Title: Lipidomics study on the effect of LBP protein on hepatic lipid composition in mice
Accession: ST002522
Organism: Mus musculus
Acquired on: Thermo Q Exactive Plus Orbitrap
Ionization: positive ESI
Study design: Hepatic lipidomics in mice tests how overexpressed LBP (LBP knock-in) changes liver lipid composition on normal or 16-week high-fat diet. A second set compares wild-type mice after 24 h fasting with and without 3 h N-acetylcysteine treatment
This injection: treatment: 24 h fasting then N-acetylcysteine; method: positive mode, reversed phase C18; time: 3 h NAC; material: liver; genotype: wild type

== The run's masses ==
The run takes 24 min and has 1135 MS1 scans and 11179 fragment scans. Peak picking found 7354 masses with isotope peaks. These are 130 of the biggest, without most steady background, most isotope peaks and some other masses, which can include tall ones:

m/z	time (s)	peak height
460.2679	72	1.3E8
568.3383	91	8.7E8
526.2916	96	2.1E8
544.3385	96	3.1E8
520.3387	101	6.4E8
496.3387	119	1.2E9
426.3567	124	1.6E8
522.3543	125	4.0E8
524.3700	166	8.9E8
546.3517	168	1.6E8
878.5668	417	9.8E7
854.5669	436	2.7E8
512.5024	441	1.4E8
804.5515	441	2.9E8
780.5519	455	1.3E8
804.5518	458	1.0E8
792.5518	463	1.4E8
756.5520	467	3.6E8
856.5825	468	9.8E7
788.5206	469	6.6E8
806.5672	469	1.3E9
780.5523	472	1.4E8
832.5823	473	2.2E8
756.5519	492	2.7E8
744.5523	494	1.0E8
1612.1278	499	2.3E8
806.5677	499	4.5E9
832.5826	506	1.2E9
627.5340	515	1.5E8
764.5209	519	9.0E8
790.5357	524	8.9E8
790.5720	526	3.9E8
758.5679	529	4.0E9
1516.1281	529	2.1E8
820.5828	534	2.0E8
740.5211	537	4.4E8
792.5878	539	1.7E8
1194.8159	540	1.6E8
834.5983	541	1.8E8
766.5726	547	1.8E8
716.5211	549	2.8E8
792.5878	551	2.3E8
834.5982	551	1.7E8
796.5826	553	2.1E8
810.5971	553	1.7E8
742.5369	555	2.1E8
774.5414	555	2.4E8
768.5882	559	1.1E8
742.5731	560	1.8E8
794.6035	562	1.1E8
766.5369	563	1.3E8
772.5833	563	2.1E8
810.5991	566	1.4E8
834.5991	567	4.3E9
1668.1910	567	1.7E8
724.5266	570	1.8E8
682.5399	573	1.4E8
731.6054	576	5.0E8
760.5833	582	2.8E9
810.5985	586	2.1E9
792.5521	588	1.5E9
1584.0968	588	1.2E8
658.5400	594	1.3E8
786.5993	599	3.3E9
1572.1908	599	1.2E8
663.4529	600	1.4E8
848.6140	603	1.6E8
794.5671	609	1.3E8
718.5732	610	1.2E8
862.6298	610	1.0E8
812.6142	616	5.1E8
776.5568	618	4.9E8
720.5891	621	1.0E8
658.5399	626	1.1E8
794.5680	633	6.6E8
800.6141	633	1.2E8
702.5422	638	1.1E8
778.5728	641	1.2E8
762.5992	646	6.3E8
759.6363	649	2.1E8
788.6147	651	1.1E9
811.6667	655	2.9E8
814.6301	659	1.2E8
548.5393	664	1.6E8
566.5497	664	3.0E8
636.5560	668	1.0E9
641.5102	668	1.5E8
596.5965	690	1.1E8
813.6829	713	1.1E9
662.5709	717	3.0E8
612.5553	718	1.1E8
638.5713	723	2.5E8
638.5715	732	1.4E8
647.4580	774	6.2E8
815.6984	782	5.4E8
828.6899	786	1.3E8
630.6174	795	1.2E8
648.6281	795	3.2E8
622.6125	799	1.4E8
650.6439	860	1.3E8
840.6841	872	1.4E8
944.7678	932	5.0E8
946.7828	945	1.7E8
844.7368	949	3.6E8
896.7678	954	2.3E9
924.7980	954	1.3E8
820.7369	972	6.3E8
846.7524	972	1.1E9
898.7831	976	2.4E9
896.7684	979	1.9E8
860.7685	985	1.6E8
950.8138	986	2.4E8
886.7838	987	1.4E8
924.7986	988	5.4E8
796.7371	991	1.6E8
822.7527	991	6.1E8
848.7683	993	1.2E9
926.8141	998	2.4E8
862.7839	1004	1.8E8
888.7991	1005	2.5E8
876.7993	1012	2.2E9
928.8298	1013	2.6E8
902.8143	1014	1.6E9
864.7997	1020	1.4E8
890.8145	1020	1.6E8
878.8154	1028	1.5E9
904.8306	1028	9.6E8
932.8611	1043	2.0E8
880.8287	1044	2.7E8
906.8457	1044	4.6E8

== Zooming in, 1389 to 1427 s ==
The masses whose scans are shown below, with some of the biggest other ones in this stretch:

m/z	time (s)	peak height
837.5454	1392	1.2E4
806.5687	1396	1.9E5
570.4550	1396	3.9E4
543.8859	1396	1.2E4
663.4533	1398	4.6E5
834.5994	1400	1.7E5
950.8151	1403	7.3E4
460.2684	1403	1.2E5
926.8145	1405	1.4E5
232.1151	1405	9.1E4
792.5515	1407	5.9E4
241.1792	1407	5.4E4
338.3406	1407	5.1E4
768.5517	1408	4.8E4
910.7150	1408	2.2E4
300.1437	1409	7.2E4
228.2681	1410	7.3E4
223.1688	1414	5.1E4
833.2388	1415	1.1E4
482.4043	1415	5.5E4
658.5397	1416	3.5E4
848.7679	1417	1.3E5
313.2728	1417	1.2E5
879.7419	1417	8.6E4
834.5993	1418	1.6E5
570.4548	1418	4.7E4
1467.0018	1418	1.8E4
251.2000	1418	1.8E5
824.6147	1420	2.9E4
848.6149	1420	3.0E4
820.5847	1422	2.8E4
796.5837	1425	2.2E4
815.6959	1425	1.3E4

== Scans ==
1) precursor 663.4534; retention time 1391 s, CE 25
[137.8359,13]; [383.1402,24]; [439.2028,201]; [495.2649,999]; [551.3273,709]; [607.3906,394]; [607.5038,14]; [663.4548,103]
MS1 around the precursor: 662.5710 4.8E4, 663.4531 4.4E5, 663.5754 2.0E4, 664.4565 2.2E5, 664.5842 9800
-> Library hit: Tris(2,4-di-tert-butylphenyl)phosphate; C42H63O4P; [M+H]+; CC(C)(C)c1ccc(OP(=O)(Oc2ccc(C(C)(C)C)cc2C(C)(C)C)Oc2ccc(C(C)(C)C)cc2C(C)(C)C)c(C(C)(C)C)c1. (Organic phosphoric acids and derivatives).
Peaks: 383.1402 = C22H24O4P+; 439.2028 = C26H32O4P+; 495.2649 = C30H40O4P+; 551.3273 = C34H48O4P+; 607.3906 = C38H56O4P+ loss of C4H8; 663.4548 = precursor

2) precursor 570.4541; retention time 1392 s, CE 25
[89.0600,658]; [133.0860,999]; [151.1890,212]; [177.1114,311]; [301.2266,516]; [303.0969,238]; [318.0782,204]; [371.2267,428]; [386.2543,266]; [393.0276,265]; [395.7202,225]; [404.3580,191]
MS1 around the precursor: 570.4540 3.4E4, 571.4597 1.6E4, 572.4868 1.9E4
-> The ion is C29H64NO9+. Likely class: Organooxygen compounds. A better scan would help confirm this.
Peaks: 89.0600 = C4H9O2+; 133.0860 = C6H13O3+; 371.2267 = C16H35O9+

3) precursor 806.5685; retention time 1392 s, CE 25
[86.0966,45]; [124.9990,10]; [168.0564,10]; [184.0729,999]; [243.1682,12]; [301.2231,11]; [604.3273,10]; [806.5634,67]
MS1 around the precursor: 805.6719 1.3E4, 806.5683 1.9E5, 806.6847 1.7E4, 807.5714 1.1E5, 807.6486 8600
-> Lipid: PC 38:6 (C46H80NO8P, [M+H]+). Only the total of carbons and double bonds is known.
Peaks: 86.0966 = C5H12N+; 184.0729 = C5H15NO4P+; 806.5634 = precursor

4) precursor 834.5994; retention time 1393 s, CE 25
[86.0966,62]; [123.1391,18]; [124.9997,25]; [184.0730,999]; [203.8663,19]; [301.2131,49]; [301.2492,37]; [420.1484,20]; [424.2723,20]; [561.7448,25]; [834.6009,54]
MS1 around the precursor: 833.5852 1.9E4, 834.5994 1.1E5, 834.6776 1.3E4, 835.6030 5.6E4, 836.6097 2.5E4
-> phosphatidylcholine; PC 40:6; C48H84NO8P; [M+H]+.
Peaks: 86.0966 = C5H12N+; 184.0730 = C5H15NO4P+; 834.6009 = precursor

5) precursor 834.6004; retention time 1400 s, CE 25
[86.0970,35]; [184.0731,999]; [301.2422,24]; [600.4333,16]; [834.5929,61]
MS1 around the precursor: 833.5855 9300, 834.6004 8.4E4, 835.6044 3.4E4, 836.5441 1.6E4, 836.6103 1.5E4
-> C48H85NO8P+; most likely C48H84NO8P as [M+H]+. No structure assigned. Likely class: Glycerophospholipids.
Peaks: 184.0731 = C5H15NO4P+; 834.5929 = precursor

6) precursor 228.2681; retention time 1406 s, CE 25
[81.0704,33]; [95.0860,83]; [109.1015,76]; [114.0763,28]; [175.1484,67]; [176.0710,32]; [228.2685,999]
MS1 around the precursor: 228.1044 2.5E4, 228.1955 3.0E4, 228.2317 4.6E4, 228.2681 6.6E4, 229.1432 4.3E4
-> The ion is C15H34N+. A better scan would help confirm this. The spectrum may be mixed.

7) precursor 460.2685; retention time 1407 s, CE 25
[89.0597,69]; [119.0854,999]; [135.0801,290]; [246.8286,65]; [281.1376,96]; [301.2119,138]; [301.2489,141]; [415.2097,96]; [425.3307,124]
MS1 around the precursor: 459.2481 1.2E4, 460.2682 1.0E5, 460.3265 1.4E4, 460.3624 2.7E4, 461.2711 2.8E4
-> Tentative composition C26H38NO6+. A better scan would help confirm this.
Peaks: 119.0854 = C9H11+; 135.0801 = C9H11O+; 281.1376 = C15H21O5+

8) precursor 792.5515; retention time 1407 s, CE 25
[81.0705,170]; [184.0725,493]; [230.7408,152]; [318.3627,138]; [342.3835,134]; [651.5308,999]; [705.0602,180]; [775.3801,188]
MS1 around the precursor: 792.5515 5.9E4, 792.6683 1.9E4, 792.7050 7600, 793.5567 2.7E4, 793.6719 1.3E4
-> Tentative composition C45H79NO8P+.

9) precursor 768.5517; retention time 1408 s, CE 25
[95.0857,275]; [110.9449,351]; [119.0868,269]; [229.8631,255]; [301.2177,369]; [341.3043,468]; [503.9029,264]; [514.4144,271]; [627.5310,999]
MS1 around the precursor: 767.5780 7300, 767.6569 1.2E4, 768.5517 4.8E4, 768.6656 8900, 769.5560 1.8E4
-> The ion is C43H79NO8P+.

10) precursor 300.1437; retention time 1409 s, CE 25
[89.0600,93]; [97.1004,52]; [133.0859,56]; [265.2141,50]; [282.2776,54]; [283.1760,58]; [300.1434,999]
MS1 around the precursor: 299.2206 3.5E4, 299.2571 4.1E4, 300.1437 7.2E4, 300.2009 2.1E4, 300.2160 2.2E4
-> Tentative composition C14H22NO6+. The call may need more than this one scan.
Peaks: 89.0600 = C4H9O2+; 97.1004 = C7H13+; 133.0859 = C6H13O3+; 300.1434 = precursor

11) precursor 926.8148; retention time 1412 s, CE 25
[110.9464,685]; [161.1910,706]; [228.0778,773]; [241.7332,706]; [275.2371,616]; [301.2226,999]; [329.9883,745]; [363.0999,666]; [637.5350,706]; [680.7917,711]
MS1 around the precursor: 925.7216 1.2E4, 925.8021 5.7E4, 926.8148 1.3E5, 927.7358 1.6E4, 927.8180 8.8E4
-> Tentative composition C59H108NO6+.

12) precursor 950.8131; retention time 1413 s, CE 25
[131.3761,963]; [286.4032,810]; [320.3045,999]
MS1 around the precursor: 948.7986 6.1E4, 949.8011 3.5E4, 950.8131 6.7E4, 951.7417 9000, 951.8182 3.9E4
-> Tentative composition C61H108NO6+. A better scan would help confirm this.

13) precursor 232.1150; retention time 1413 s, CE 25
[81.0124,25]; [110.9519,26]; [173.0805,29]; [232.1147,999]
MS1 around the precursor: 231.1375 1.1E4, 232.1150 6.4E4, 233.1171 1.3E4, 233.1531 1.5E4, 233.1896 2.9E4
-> Tentative composition C8H19NNaO5+. This ion alone may not settle the call.

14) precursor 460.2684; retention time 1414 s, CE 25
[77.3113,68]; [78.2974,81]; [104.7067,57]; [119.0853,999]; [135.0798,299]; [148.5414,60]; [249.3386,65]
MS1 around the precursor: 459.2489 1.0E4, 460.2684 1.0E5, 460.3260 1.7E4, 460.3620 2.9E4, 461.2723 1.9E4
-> Tentative composition C26H38NO6+. A better scan would help confirm this.
Peaks: 119.0853 = C9H11+; 135.0798 = C9H11O+

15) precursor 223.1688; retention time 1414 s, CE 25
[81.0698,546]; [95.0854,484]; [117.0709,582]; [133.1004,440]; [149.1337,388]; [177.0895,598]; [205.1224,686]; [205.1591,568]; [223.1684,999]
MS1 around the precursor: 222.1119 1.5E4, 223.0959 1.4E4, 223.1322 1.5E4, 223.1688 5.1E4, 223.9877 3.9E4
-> Tentative composition C14H23O2+.
Ranked candidates for C14H22O2 [M+H]+: CC1CC(CC2CC2(C)C(=O)O)C2(C)CC12 (0.09); CC1CCC2(O)C(=O)CCC3C(C12)C3(C)C (0.04); none of these (0.87)
Peaks: 81.0698 = C6H9+; 95.0854 = C7H11+; 117.0709 = C9H9+; 149.1337 = C11H17+ loss of C3H6O2; 205.1591 = C14H21O+ loss of H2O; 223.1684 = precursor

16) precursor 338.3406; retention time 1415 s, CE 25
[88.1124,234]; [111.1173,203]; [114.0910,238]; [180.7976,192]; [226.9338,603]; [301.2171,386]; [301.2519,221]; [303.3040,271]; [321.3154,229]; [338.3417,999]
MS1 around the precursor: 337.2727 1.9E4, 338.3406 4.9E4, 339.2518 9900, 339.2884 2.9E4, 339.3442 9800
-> C22H44NO+; most likely C22H43NO as [M+H]+. No structure assigned.

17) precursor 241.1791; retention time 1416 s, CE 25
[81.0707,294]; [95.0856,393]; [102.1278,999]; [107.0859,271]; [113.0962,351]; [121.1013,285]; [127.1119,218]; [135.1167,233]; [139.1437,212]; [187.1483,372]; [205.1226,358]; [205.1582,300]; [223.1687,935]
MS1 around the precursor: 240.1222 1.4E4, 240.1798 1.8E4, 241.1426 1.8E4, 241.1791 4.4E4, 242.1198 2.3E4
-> The ion is C14H25O3+. The spectrum may be mixed.
Peaks: 81.0707 = C6H9+; 95.0856 = C7H11+; 107.0859 = C8H11+; 113.0962 = C7H13O+; 121.1013 = C9H13+; 127.1119 = C8H15O+; 135.1167 = C10H15+; 187.1483 = C14H19+ loss of 3 H2O; 205.1582 = C14H21O+ loss of 2 H2O; 223.1687 = C14H23O2+ loss of H2O

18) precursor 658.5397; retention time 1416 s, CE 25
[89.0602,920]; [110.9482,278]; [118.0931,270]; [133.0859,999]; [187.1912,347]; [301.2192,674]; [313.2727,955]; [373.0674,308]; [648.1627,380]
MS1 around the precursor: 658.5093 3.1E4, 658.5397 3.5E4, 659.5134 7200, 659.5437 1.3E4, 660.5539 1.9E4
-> The ion is C41H72NO5+. A better scan would help confirm this.

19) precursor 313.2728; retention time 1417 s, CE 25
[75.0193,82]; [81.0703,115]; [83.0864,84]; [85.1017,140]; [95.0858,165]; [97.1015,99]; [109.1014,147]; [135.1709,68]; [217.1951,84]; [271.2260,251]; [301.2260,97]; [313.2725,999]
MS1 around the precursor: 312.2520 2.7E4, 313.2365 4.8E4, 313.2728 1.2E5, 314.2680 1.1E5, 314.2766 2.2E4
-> The ion is C19H37O3+. Likely class: Glycerolipids.
Peaks: 81.0703 = C6H9+; 83.0864 = C6H11+; 85.1017 = C6H13+; 95.0858 = C7H11+; 97.1015 = C7H13+; 109.1014 = C8H13+; 217.1951 = C16H25+; 313.2725 = precursor

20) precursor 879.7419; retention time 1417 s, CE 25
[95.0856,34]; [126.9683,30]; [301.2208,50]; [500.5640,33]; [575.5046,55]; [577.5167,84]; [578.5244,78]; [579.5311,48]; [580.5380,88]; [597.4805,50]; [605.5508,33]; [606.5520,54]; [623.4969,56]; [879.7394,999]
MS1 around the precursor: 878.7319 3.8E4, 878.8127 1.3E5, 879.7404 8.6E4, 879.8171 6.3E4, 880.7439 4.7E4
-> The ion is C55H100NaO6+. A better scan would help confirm this.

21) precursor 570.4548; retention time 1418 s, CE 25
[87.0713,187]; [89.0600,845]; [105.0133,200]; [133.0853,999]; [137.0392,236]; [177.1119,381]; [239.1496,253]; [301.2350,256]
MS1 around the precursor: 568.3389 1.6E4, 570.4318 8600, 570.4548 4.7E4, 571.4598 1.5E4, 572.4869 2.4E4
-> C29H64NO9+; most likely C29H60O9 as [M+NH4]+. No structure assigned. Likely class: Organooxygen compounds.
Ranked candidates for C29H60O9 [M+NH4]+: CCCCCCCCCCCC(C)OCCOCCOCCOCCOCCOCCOCCOCCO (0.26); CCCCCCCCCCCCCOCCOCCOCCOCCOCCOCCOCCOCCO (0.14); CCCCCCCCCCC(CC)OCCOCCOCCOCCOCCOCCOCCOCCO (in silico) (0.04); CCCCCCC(CCCCCC)OCCOCCOCCOCCOCCOCCOCCOCCO (in silico) (0.03); none of these (0.53)
Peaks: 89.0600 = C4H9O2+; 133.0853 = C6H13O3+; 177.1119 = C8H17O4+; 239.1496 = C10H23O6+

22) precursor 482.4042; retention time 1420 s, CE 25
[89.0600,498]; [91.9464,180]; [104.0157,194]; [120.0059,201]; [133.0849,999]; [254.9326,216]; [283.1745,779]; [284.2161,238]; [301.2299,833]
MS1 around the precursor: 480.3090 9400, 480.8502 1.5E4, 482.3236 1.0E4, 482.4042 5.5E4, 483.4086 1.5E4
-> Tentative composition C25H56NO7+.

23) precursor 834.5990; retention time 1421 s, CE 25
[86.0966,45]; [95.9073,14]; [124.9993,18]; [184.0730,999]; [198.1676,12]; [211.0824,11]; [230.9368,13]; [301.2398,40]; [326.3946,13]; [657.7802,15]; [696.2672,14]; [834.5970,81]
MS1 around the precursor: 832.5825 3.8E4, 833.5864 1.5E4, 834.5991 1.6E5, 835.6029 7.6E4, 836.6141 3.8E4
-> PC 40:6, C48H84NO8P, [M+H]+; phosphatidylcholine by its class-specific fragments. Only the total of carbons and double bonds is known.
Peaks: 86.0966 = C5H12N+; 184.0730 = C5H15NO4P+; 834.5970 = precursor

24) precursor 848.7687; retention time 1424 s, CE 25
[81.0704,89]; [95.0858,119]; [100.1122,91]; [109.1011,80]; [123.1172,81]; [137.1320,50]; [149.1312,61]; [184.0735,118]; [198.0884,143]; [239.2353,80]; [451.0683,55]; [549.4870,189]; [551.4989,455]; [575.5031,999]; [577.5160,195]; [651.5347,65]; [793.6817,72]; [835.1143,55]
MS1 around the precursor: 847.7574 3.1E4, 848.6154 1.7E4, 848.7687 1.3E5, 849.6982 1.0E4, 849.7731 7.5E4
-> Level 3: TG 50:2 | C53H98O6 | [M+NH4]+. Only the total of carbons and double bonds is known.
Peaks: 81.0704 = C6H9+; 95.0858 = C7H11+; 100.1122 = C6H14N+; 109.1011 = C8H13+; 123.1172 = C9H15+; 137.1320 = C10H17+; 198.0884 = C10H14O4+•; 549.4870 = C35H65O4+; 575.5031 = C37H67O4+

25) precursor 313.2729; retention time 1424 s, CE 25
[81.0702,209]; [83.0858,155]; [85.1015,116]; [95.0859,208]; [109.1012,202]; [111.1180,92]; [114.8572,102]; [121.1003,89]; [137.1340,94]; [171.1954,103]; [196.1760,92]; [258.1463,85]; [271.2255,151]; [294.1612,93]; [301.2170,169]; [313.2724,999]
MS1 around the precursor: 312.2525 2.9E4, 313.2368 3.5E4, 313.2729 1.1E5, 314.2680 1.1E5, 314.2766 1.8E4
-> The ion is C19H37O3+.

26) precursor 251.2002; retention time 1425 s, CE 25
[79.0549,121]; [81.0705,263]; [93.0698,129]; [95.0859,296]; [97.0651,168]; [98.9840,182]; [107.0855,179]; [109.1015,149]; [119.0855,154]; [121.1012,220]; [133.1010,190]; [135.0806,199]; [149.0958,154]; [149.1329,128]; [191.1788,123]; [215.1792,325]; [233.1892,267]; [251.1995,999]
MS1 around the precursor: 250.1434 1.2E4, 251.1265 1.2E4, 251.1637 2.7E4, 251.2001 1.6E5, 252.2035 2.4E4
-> The ion is C16H27O2+.
Ranked candidates for C16H26O2 [M+H]+: Sclareolide, CC1(C)CCCC2(C)C1CCC1(C)OC(=O)CC12 (0.07); none of these (0.93)
Peaks: 79.0549 = C6H7+; 81.0705 = C6H9+; 93.0698 = C7H9+; 95.0859 = C7H11+; 97.0651 = C6H9O+; 107.0855 = C8H11+; 109.1015 = C8H13+; 119.0855 = C9H11+; 121.1012 = C9H13+; 133.1010 = C10H13+; 135.0806 = C9H11O+; 149.0958 = C10H13O+; 149.1329 = C11H17+; 191.1788 = C14H23+ loss of C2H4O2; 215.1792 = C16H23+ loss of 2 H2O; 251.1995 = precursor

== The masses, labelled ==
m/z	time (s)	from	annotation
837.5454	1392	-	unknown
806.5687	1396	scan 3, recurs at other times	PC 38:6, C46H80NO8P [M+H]+ (perhaps background, or a peak's tail)
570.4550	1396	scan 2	probably C29H64NO9+
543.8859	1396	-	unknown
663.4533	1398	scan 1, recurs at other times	putatively Tris(2,4-di-tert-butylphenyl)phosphate, C42H63O4P [M+H]+, usually a lab contaminant (perhaps background, or a peak's tail)
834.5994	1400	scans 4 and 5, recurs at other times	PC 40:6, C48H84NO8P [M+H]+ (perhaps background, or a peak's tail)
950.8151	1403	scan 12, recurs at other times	tentatively C61H108NO6+ (perhaps background, or a peak's tail)
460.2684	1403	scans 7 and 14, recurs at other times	tentatively C26H38NO6+ (perhaps background, or a peak's tail)
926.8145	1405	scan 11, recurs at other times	tentatively C59H108NO6+ (perhaps background, or a peak's tail)
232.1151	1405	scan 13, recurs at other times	tentatively C8H19NNaO5+ (perhaps background, or a peak's tail)
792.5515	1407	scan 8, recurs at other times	tentatively C45H79NO8P+ (perhaps background, or a peak's tail)
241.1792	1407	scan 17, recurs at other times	C14H25O3+ (the spectrum may be mixed) (perhaps background, or a peak's tail)
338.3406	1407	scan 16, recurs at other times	probably C22H43NO [M+H]+ (perhaps background, or a peak's tail)
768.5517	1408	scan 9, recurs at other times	probably C43H79NO8P+ (perhaps background, or a peak's tail)
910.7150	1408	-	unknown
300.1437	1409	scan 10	tentatively C14H22NO6+
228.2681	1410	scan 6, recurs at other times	probably C15H34N+ (the spectrum may be mixed) (perhaps background, or a peak's tail)
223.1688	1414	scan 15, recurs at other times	tentatively C14H23O2+ (perhaps background, or a peak's tail)
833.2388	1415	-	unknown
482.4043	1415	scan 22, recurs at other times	tentatively C25H56NO7+ (perhaps background, or a peak's tail)
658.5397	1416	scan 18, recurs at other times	probably C41H72NO5+ (perhaps background, or a peak's tail)
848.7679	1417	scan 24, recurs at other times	TG 50:2, C53H98O6 [M+NH4]+ (perhaps background, or a peak's tail)
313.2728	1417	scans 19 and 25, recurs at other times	C19H37O3+ (perhaps background, or a peak's tail)
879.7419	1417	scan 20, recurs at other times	probably C55H100NaO6+ (perhaps background, or a peak's tail)
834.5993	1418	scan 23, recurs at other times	PC 40:6, C48H84NO8P [M+H]+ (perhaps background, or a peak's tail)
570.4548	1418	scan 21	probably C29H60O9 [M+NH4]+
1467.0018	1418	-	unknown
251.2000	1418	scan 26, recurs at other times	C16H27O2+ (perhaps background, or a peak's tail)
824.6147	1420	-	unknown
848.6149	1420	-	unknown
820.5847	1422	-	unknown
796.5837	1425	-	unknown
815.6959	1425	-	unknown